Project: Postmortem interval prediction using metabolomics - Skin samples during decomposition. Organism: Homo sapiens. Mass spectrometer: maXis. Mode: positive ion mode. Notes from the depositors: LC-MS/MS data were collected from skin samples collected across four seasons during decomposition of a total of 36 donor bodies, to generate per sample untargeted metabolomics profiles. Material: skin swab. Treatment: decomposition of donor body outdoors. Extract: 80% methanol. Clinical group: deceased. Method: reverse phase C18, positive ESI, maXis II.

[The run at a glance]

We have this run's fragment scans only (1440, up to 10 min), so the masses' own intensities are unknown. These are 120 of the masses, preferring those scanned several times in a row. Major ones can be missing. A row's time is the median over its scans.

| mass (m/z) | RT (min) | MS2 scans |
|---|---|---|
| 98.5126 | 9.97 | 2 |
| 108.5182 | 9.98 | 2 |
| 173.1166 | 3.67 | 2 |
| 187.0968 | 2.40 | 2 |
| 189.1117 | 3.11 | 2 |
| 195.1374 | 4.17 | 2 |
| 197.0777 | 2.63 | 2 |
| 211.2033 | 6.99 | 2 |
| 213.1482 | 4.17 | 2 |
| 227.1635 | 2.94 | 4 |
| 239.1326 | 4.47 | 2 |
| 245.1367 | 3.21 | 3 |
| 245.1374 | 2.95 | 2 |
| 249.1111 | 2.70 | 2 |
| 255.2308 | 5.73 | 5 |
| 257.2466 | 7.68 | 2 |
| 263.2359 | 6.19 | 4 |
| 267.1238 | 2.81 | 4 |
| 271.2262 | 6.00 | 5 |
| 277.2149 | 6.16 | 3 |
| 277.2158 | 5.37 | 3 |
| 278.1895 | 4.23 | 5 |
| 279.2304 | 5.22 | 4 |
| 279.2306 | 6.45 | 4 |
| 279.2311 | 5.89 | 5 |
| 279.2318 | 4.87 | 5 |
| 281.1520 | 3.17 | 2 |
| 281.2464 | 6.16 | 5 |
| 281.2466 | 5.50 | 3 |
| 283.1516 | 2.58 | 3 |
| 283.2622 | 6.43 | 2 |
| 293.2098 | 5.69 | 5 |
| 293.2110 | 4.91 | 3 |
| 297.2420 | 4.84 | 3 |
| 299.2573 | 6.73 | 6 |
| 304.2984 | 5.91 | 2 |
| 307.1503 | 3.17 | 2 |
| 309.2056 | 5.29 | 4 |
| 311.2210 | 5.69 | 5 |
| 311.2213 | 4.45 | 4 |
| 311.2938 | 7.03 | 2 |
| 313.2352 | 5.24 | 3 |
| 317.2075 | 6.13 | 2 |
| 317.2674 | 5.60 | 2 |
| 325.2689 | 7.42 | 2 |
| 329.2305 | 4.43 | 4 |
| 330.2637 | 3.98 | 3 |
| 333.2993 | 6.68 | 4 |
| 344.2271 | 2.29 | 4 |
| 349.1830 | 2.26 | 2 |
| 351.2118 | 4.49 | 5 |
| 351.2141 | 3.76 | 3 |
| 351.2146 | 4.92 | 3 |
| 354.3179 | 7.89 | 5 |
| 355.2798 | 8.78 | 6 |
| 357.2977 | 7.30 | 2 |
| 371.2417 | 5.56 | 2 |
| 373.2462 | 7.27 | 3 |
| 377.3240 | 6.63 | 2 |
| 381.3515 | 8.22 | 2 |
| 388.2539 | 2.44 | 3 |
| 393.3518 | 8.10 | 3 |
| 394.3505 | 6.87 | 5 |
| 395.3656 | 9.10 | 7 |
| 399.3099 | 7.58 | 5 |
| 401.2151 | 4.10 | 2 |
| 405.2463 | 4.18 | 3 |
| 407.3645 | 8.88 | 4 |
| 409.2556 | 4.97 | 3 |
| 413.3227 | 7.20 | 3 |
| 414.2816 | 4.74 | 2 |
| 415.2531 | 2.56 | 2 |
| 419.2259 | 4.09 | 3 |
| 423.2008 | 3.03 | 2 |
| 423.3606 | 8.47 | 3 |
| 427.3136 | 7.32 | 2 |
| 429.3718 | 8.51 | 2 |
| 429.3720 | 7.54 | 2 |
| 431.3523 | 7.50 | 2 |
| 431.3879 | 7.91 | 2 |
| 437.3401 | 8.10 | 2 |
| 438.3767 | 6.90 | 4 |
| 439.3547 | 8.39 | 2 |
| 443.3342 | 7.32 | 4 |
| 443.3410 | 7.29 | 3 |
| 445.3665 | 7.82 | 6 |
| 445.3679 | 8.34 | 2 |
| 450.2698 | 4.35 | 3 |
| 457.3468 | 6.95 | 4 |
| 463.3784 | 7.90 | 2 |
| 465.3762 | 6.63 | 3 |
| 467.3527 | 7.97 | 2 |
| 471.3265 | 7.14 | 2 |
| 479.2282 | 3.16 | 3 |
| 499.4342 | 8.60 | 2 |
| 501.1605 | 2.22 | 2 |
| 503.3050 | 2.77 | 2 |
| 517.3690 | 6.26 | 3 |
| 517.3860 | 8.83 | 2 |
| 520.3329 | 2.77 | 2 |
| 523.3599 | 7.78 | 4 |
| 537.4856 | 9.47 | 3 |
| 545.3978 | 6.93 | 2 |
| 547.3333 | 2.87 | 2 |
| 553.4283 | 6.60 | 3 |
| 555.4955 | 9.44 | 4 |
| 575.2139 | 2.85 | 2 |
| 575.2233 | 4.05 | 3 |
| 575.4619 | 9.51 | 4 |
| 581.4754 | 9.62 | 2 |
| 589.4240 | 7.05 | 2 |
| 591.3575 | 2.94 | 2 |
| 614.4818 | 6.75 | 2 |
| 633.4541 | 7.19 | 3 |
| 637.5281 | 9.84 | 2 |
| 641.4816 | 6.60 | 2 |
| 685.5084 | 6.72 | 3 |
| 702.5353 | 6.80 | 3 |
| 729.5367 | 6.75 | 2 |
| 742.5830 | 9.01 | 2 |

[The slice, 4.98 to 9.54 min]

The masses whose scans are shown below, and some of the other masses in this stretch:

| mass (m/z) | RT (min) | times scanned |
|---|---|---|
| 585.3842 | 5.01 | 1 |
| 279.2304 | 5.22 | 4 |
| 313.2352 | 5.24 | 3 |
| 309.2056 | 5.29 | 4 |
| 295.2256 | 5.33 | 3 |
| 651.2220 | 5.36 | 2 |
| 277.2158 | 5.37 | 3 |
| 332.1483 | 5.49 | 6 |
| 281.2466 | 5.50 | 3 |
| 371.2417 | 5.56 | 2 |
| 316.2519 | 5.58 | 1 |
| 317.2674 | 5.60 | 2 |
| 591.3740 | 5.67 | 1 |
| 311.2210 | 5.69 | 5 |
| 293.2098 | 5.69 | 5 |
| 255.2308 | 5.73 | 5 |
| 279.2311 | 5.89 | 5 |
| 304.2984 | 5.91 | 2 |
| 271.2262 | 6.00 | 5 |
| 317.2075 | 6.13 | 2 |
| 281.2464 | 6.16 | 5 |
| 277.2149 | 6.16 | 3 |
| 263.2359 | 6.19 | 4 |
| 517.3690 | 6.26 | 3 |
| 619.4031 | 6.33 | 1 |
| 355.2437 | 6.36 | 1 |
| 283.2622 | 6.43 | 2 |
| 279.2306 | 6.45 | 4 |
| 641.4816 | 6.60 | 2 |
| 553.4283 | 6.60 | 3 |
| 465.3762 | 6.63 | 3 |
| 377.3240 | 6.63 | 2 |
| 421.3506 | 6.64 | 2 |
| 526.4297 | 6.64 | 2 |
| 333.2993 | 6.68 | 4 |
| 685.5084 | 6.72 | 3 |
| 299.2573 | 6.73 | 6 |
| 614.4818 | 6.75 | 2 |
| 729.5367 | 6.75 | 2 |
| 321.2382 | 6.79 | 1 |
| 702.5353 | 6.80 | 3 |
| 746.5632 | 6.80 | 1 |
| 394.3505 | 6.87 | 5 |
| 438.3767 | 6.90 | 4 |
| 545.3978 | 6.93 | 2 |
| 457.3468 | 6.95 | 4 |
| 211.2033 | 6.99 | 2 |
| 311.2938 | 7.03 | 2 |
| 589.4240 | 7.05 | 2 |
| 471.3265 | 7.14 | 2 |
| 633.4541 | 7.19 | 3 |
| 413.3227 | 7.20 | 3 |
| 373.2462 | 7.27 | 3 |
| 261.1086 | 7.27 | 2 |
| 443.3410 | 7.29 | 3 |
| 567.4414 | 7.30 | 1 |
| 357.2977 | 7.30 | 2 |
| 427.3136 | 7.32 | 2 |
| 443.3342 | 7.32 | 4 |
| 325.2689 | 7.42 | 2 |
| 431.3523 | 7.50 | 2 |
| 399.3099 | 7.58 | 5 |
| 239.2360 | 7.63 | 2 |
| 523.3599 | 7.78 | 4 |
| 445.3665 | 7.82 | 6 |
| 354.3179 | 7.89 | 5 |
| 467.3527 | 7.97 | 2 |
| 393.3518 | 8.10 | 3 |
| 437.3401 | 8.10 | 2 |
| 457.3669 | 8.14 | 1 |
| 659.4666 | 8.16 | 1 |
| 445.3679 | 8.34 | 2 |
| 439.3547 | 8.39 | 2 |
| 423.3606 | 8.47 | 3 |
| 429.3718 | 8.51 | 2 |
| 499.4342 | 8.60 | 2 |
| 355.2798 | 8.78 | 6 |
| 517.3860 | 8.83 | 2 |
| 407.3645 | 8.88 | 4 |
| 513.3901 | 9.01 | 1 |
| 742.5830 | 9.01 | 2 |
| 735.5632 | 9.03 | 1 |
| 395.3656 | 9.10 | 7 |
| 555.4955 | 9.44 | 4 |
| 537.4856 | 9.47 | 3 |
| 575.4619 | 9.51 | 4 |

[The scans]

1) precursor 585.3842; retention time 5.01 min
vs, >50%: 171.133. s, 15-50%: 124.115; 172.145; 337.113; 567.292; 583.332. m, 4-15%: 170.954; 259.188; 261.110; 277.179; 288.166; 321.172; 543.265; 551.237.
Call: Composition C28H57O12+; not identified further. This scan alone may not settle the call. Much of the strong signal is not assigned to this ion.

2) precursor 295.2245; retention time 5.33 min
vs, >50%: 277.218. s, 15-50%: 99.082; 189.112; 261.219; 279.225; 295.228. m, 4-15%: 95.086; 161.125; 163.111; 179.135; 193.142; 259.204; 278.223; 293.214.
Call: Composition C18H31O3+; not identified further. (p = 0.96)

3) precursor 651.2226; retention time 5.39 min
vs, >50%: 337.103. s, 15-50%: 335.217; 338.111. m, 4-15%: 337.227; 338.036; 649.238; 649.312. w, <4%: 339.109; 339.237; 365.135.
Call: Composition C36H36NaO10+; not identified further. (p = 0.98)

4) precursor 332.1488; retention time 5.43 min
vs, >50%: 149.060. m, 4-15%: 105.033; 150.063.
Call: Best structure, with high confidence: Diethylene glycol dibenzoate, O=C(OCCOCCOC(=O)c1ccccc1)c1ccccc1 (C18H18O5, [M+NH4]+). (p = 0.97).
Structure candidates for C18H18O5 [M+NH4]+, most likely first: Diethylene glycol dibenzoate, O=C(OCCOCCOC(=O)c1ccccc1)c1ccccc1: 97%; none of these: 3%

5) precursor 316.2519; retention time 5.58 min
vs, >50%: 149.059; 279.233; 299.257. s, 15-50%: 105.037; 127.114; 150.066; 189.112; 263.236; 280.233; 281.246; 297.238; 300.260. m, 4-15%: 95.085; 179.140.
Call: Neutral losses: 2 H2O to 280.233. Fragments with one fitting formula: 127.114 C8H15O+.

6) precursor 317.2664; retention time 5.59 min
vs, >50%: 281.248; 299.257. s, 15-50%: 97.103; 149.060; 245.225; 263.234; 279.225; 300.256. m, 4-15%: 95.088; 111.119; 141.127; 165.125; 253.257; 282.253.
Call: Likely formula C18H36O4 ([M+H]+, ion C18H37O4+). (p = 0.95)

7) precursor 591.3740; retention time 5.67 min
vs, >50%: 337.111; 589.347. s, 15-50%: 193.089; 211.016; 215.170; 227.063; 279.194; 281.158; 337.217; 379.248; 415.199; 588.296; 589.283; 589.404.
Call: Tentative composition C28H56NaO11+. This ion alone may not settle the call.

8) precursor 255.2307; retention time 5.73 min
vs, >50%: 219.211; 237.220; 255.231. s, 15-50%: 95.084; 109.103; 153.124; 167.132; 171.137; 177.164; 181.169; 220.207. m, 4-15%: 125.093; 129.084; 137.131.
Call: Composition C16H31O2+; not identified further. (p = 0.98).
Structure candidates for C16H30O2 [M+H]+, most likely first: 5-hexadecanolide, CCCCCCCCCCCC1CCCC(=O)O1: 9%; 5-Dodecyldihydro-2(3H)-furanone, CCCCCCCCCCCCC1CCC(=O)O1: 3%; none of these: 88%

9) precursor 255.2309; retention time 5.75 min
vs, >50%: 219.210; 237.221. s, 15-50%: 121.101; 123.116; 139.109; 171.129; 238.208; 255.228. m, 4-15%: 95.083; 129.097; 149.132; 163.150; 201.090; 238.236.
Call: Composition C16H31O2+; not identified further. (p = 0.99).
Structure candidates for C16H30O2 [M+H]+, most likely first: 16-Hexadecanolide, O=C1CCCCCCCCCCCCCCCO1: 6%; none of these: 94%

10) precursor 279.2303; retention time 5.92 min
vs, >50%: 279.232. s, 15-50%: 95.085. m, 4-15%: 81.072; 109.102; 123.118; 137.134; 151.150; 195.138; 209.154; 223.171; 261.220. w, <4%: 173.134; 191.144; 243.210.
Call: Level 3: C18H30O2 | [M+H]+ | FA 18:3 or isomer.

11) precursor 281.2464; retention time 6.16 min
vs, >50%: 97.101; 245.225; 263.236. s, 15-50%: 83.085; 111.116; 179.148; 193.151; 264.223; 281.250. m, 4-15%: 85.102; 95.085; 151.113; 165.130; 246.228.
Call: Composition C18H33O2+; not identified further. (p = 1.00)

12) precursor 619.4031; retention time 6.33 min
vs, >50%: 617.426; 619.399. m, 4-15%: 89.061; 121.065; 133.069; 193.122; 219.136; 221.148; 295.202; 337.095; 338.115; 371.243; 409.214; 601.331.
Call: Composition C30H60NaO11+; not identified further. This ion alone may not settle the call.

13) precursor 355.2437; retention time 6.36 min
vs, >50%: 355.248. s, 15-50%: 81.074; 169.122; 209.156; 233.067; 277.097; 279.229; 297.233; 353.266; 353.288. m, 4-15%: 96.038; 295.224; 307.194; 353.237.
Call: Neutral losses: C2H4O2 to 295.224.

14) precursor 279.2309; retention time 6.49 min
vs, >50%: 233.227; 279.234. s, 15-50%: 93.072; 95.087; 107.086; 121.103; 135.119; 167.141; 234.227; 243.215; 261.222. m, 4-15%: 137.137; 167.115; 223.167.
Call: Composition C18H31O2+; not identified further. (p = 1.00)

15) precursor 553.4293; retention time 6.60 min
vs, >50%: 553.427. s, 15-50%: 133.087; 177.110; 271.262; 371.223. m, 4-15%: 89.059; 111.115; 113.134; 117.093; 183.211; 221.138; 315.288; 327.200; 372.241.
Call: Likely formula C29H60O9 ([M+H]+, ion C29H61O9+). (p = 0.92). Likely class: Organooxygen compounds.
Structure candidates for C29H60O9 [M+H]+, most likely first: CCCCCCCCCCCCCOCCOCCOCCOCCOCCOCCOCCOCCO: 36%; CC(C)CCCCCCCCCCOCCOCCOCCOCCOCCOCCOCCOCCO: 5%; none of these: 59%

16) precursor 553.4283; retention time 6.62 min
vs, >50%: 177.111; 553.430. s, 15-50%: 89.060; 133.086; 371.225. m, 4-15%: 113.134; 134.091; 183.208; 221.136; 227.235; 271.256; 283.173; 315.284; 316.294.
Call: Likely formula C29H60O9 ([M+H]+, ion C29H61O9+). (p = 0.93). Likely class: Organooxygen compounds.
Structure candidates for C29H60O9 [M+H]+, most likely first: CCCCCCCCCCCCCOCCOCCOCCOCCOCCOCCOCCOCCO: 36%; CC(C)CCCCCCCCCCOCCOCCOCCOCCOCCOCCOCCOCCO: 5%; none of these: 59%

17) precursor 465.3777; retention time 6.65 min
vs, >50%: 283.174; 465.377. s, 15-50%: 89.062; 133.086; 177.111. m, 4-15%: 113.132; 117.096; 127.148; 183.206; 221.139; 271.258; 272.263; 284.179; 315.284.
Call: Likely formula C25H52O7 ([M+H]+, ion C25H53O7+). (p = 0.96).
Structure candidates for C25H52O7 [M+H]+, most likely first: CCCCCCCCCCCCCOCCOCCOCCOCCOCCOCCO: 34%; CC(C)CCCCCCCCCCOCCOCCOCCOCCOCCOCCO: 13%; none of these: 53%

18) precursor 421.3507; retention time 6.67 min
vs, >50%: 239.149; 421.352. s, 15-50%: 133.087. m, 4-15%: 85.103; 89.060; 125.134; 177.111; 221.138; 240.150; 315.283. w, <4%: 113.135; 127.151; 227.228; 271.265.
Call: Composition C23H49O6+; not identified further. Possibly formed in the source. (p = 0.99)

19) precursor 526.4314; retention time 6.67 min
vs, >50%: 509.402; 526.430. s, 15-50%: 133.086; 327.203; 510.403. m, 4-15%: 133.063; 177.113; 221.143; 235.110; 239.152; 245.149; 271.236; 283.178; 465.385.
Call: Composition C27H60NO8+; not identified further. (p = 0.98) Likely class: Organooxygen compounds.

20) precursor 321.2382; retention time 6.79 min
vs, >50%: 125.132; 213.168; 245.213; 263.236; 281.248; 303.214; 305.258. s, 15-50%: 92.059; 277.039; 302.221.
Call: Composition C18H34NaO3+; not identified further. This ion alone may not settle the call. (p = 0.94)

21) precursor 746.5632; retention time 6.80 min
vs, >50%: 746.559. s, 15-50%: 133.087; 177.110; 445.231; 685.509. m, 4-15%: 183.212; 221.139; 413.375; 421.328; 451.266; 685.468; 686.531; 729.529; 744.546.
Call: Unknown.

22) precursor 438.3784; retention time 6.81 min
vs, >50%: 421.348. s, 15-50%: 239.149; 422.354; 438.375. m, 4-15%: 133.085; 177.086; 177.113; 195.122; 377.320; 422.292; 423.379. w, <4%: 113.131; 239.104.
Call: Likely formula C23H48O6 ([M+NH4]+, ion C23H52NO6+). (p = 0.93).
Structure candidates for C23H48O6 [M+NH4]+, most likely first: 2-[2-[2-[2-(2-tridecoxyethoxy)ethoxy]ethoxy]ethoxy]ethanol, CCCCCCCCCCCCCOCCOCCOCCOCCOCCO: 37%; CCCCCCCCCCC(C)COCCOCCOCCOCCOCCO (in silico): 3%; none of these: 60%

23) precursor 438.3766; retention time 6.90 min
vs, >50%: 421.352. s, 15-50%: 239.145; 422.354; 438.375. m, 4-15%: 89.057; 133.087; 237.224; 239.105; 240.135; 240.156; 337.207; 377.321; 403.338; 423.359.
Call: Likely formula C23H48O6 ([M+NH4]+, ion C23H52NO6+). (p = 0.92).
Structure candidates for C23H48O6 [M+NH4]+, most likely first: 2-[2-[2-[2-(2-tridecoxyethoxy)ethoxy]ethoxy]ethoxy]ethanol, CCCCCCCCCCCCCOCCOCCOCCOCCOCCO: 37%; CCCCCCCCCCC(C)COCCOCCOCCOCCOCCO (in silico): 3%; none of these: 60%

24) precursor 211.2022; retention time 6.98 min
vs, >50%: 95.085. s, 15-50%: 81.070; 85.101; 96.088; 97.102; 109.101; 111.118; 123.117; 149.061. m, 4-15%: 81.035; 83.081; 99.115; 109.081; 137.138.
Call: Composition C14H27O+; not identified further. (p = 1.00).
Structure candidates for C14H28O2 [M+H-H2O]+, most likely first: 1-hydroxytetradecan-4-one, CCCCCCCCCCC(=O)CCCO: 12%; Myristic acid, CCCCCCCCCCCCCC(=O)O: 11%; 2-hydroxytetradecan-5-one, CCCCCCCCCC(=O)CCC(C)O: 10%; none of these: 67%

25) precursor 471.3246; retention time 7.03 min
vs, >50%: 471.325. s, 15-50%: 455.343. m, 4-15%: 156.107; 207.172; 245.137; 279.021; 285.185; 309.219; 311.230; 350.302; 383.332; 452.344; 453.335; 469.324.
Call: Tentative composition C24H48NaO7+. This ion alone may not settle the call.

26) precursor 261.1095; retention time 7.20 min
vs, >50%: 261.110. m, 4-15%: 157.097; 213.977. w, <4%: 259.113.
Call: Likely formula C13H18O4 ([M+Na]+, ion C13H18NaO4+). (p = 0.91) Likely class: Benzene and substituted derivatives. This ion alone may not settle the call.

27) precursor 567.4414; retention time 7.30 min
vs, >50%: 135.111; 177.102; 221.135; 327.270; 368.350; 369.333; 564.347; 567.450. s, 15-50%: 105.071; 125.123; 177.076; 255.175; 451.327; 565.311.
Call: Unassigned.

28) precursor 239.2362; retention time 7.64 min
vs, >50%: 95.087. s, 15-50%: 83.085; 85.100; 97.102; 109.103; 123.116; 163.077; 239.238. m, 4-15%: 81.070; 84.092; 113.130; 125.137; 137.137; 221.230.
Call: Composition C16H31O+; not identified further. (p = 1.00) Likely class: Fatty Acyls.

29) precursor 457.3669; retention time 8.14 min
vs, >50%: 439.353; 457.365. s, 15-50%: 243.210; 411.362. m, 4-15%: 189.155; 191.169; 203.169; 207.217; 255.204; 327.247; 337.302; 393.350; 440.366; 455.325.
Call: Composition C30H49O3+; not identified further. (p = 0.93)

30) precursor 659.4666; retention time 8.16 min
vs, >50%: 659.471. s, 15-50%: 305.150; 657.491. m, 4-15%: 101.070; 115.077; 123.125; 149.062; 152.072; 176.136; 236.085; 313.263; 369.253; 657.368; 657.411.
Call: Tentative composition C34H68NaO10+. This ion alone may not settle the call.

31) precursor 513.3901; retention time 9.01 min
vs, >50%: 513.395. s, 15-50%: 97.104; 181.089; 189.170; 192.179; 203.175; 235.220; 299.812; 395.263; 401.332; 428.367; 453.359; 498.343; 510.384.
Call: Tentative composition C33H53O4+. This scan alone may not settle the call. Much of the strong signal is not assigned to this ion.

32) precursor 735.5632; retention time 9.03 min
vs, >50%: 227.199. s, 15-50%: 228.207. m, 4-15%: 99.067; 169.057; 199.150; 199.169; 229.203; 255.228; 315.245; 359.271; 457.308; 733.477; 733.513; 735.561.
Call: [M+H]+ of C40H78O11; a weak lead is CCCCCCCCCCCCCCCC(=O)OCCOCCOCCOCCOCCOCCOCCOCCOC(=O)CCCCCCC or something close to it. This scan alone may not settle the call. (p = 0.51)

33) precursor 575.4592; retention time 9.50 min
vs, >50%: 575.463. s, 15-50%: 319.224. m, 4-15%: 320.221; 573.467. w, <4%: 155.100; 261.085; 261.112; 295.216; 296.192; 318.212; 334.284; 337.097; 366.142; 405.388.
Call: Level 4: C30H57F3N6O | [M+H]+.

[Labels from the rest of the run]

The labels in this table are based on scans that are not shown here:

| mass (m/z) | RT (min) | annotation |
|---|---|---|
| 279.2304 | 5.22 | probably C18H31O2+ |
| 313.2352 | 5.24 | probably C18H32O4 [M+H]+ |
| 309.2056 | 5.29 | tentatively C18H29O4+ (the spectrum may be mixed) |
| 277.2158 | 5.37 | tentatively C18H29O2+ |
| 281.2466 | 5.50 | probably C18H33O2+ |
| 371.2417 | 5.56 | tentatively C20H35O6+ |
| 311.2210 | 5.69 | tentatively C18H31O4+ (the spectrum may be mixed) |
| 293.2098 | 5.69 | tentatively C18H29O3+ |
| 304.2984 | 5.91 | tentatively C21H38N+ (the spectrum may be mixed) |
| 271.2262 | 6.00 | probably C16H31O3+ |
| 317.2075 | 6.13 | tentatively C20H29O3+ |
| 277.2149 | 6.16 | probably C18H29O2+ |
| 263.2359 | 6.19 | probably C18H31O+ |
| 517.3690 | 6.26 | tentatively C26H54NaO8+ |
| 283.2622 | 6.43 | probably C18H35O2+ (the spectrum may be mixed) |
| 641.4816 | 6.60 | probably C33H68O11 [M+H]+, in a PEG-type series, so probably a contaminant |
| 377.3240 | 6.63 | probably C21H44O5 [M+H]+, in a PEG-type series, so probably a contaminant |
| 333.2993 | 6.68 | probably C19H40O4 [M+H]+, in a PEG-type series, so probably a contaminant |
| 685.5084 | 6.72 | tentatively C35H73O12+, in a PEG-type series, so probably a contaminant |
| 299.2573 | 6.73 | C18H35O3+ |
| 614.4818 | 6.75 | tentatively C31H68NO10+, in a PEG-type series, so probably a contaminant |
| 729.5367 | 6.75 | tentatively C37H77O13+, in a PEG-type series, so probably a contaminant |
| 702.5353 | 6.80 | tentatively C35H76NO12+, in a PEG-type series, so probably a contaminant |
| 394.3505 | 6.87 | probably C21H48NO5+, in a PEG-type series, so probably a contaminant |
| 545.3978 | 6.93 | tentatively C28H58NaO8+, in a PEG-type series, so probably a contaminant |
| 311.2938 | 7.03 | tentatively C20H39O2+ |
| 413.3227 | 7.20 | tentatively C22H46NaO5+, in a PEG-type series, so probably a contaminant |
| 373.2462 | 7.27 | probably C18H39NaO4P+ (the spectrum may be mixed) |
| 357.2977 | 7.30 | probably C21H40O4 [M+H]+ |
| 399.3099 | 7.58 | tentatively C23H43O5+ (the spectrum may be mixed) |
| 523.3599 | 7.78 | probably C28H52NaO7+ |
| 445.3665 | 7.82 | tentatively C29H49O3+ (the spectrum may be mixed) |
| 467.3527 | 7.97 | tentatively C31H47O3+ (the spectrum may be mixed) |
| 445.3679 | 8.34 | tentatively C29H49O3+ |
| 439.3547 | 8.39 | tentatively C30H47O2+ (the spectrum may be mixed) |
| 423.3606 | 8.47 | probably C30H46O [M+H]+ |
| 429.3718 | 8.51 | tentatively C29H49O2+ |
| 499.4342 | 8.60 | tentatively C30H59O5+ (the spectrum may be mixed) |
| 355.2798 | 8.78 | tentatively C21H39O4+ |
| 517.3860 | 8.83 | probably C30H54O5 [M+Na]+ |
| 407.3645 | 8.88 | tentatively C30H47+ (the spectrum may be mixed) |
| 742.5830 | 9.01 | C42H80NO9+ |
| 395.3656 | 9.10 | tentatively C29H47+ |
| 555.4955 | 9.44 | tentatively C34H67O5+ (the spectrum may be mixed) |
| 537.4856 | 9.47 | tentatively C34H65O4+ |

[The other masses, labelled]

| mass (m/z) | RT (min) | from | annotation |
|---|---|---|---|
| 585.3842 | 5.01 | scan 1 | probably C28H57O12+ (the spectrum may be mixed) |
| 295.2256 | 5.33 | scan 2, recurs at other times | C18H31O3+ (perhaps background, or a peak's tail) |
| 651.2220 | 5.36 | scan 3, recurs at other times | C36H36NaO10+ (perhaps background, or a peak's tail) |
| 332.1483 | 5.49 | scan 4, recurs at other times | Diethylene glycol dibenzoate, C18H18O5 [M+NH4]+, usually a lab contaminant (perhaps background, or a peak's tail) |
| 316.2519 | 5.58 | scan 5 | unassigned |
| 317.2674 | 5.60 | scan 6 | probably C18H36O4 [M+H]+ |
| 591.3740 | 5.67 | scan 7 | tentatively C28H56NaO11+ |
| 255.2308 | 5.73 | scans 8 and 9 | C16H31O2+ |
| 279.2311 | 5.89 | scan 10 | tentatively FA 18:3 or an isomer, C18H30O2 [M+H]+ |
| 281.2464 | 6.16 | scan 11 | C18H33O2+ |
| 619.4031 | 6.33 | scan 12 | probably C30H60NaO11+ |
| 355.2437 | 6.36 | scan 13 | unassigned |
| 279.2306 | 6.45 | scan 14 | C18H31O2+ |
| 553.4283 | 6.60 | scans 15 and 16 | probably C29H60O9 [M+H]+, in a PEG-type series, so probably a contaminant |
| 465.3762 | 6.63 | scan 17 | probably C25H52O7 [M+H]+, in a PEG-type series, so probably a contaminant |
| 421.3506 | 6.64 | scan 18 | C23H49O6+, in a PEG-type series, so probably a contaminant |
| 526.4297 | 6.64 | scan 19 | C27H60NO8+, in a PEG-type series, so probably a contaminant |
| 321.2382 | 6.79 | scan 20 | probably C18H34NaO3+ |
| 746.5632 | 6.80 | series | probably a PEG-type polymer or detergent, one of a series 44.026 Da apart in neutral mass |
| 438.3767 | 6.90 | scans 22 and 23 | probably C23H48O6 [M+NH4]+, in a PEG-type series, so probably a contaminant |
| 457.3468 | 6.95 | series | probably a PEG-type polymer or detergent, one of a series 44.026 Da apart in neutral mass |
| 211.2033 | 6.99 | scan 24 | C14H27O+ |
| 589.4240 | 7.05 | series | probably a PEG-type polymer or detergent, one of a series 44.026 Da apart in neutral mass |
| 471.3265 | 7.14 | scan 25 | tentatively C24H48NaO7+ |
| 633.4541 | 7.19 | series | probably a PEG-type polymer or detergent, one of a series 44.026 Da apart in neutral mass |
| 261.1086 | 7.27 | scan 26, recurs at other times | probably C13H18O4 [M+Na]+ (perhaps background, or a peak's tail) |
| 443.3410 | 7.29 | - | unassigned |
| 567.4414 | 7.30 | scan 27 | unassigned |
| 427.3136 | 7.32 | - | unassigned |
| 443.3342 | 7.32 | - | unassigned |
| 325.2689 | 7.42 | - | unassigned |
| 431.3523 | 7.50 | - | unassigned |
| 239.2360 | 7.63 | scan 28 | C16H31O+ |
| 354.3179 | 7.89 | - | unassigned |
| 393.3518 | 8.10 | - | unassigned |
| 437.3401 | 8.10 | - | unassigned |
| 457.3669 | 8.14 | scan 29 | C30H49O3+ |
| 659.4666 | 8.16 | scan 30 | tentatively C34H68NaO10+ |
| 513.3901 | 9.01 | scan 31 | tentatively C33H53O4+ (the spectrum may be mixed) |
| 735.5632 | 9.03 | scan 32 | tentatively CCCCCCCCCCCCCCCC(=O)OCCOCCOCCOCCOCCOCCOCCOCCOC(=O)CCCCCCC or an isomer, C40H78O11 [M+H]+, usually a lab contaminant |
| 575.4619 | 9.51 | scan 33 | probably C30H57F3N6O [M+H]+ |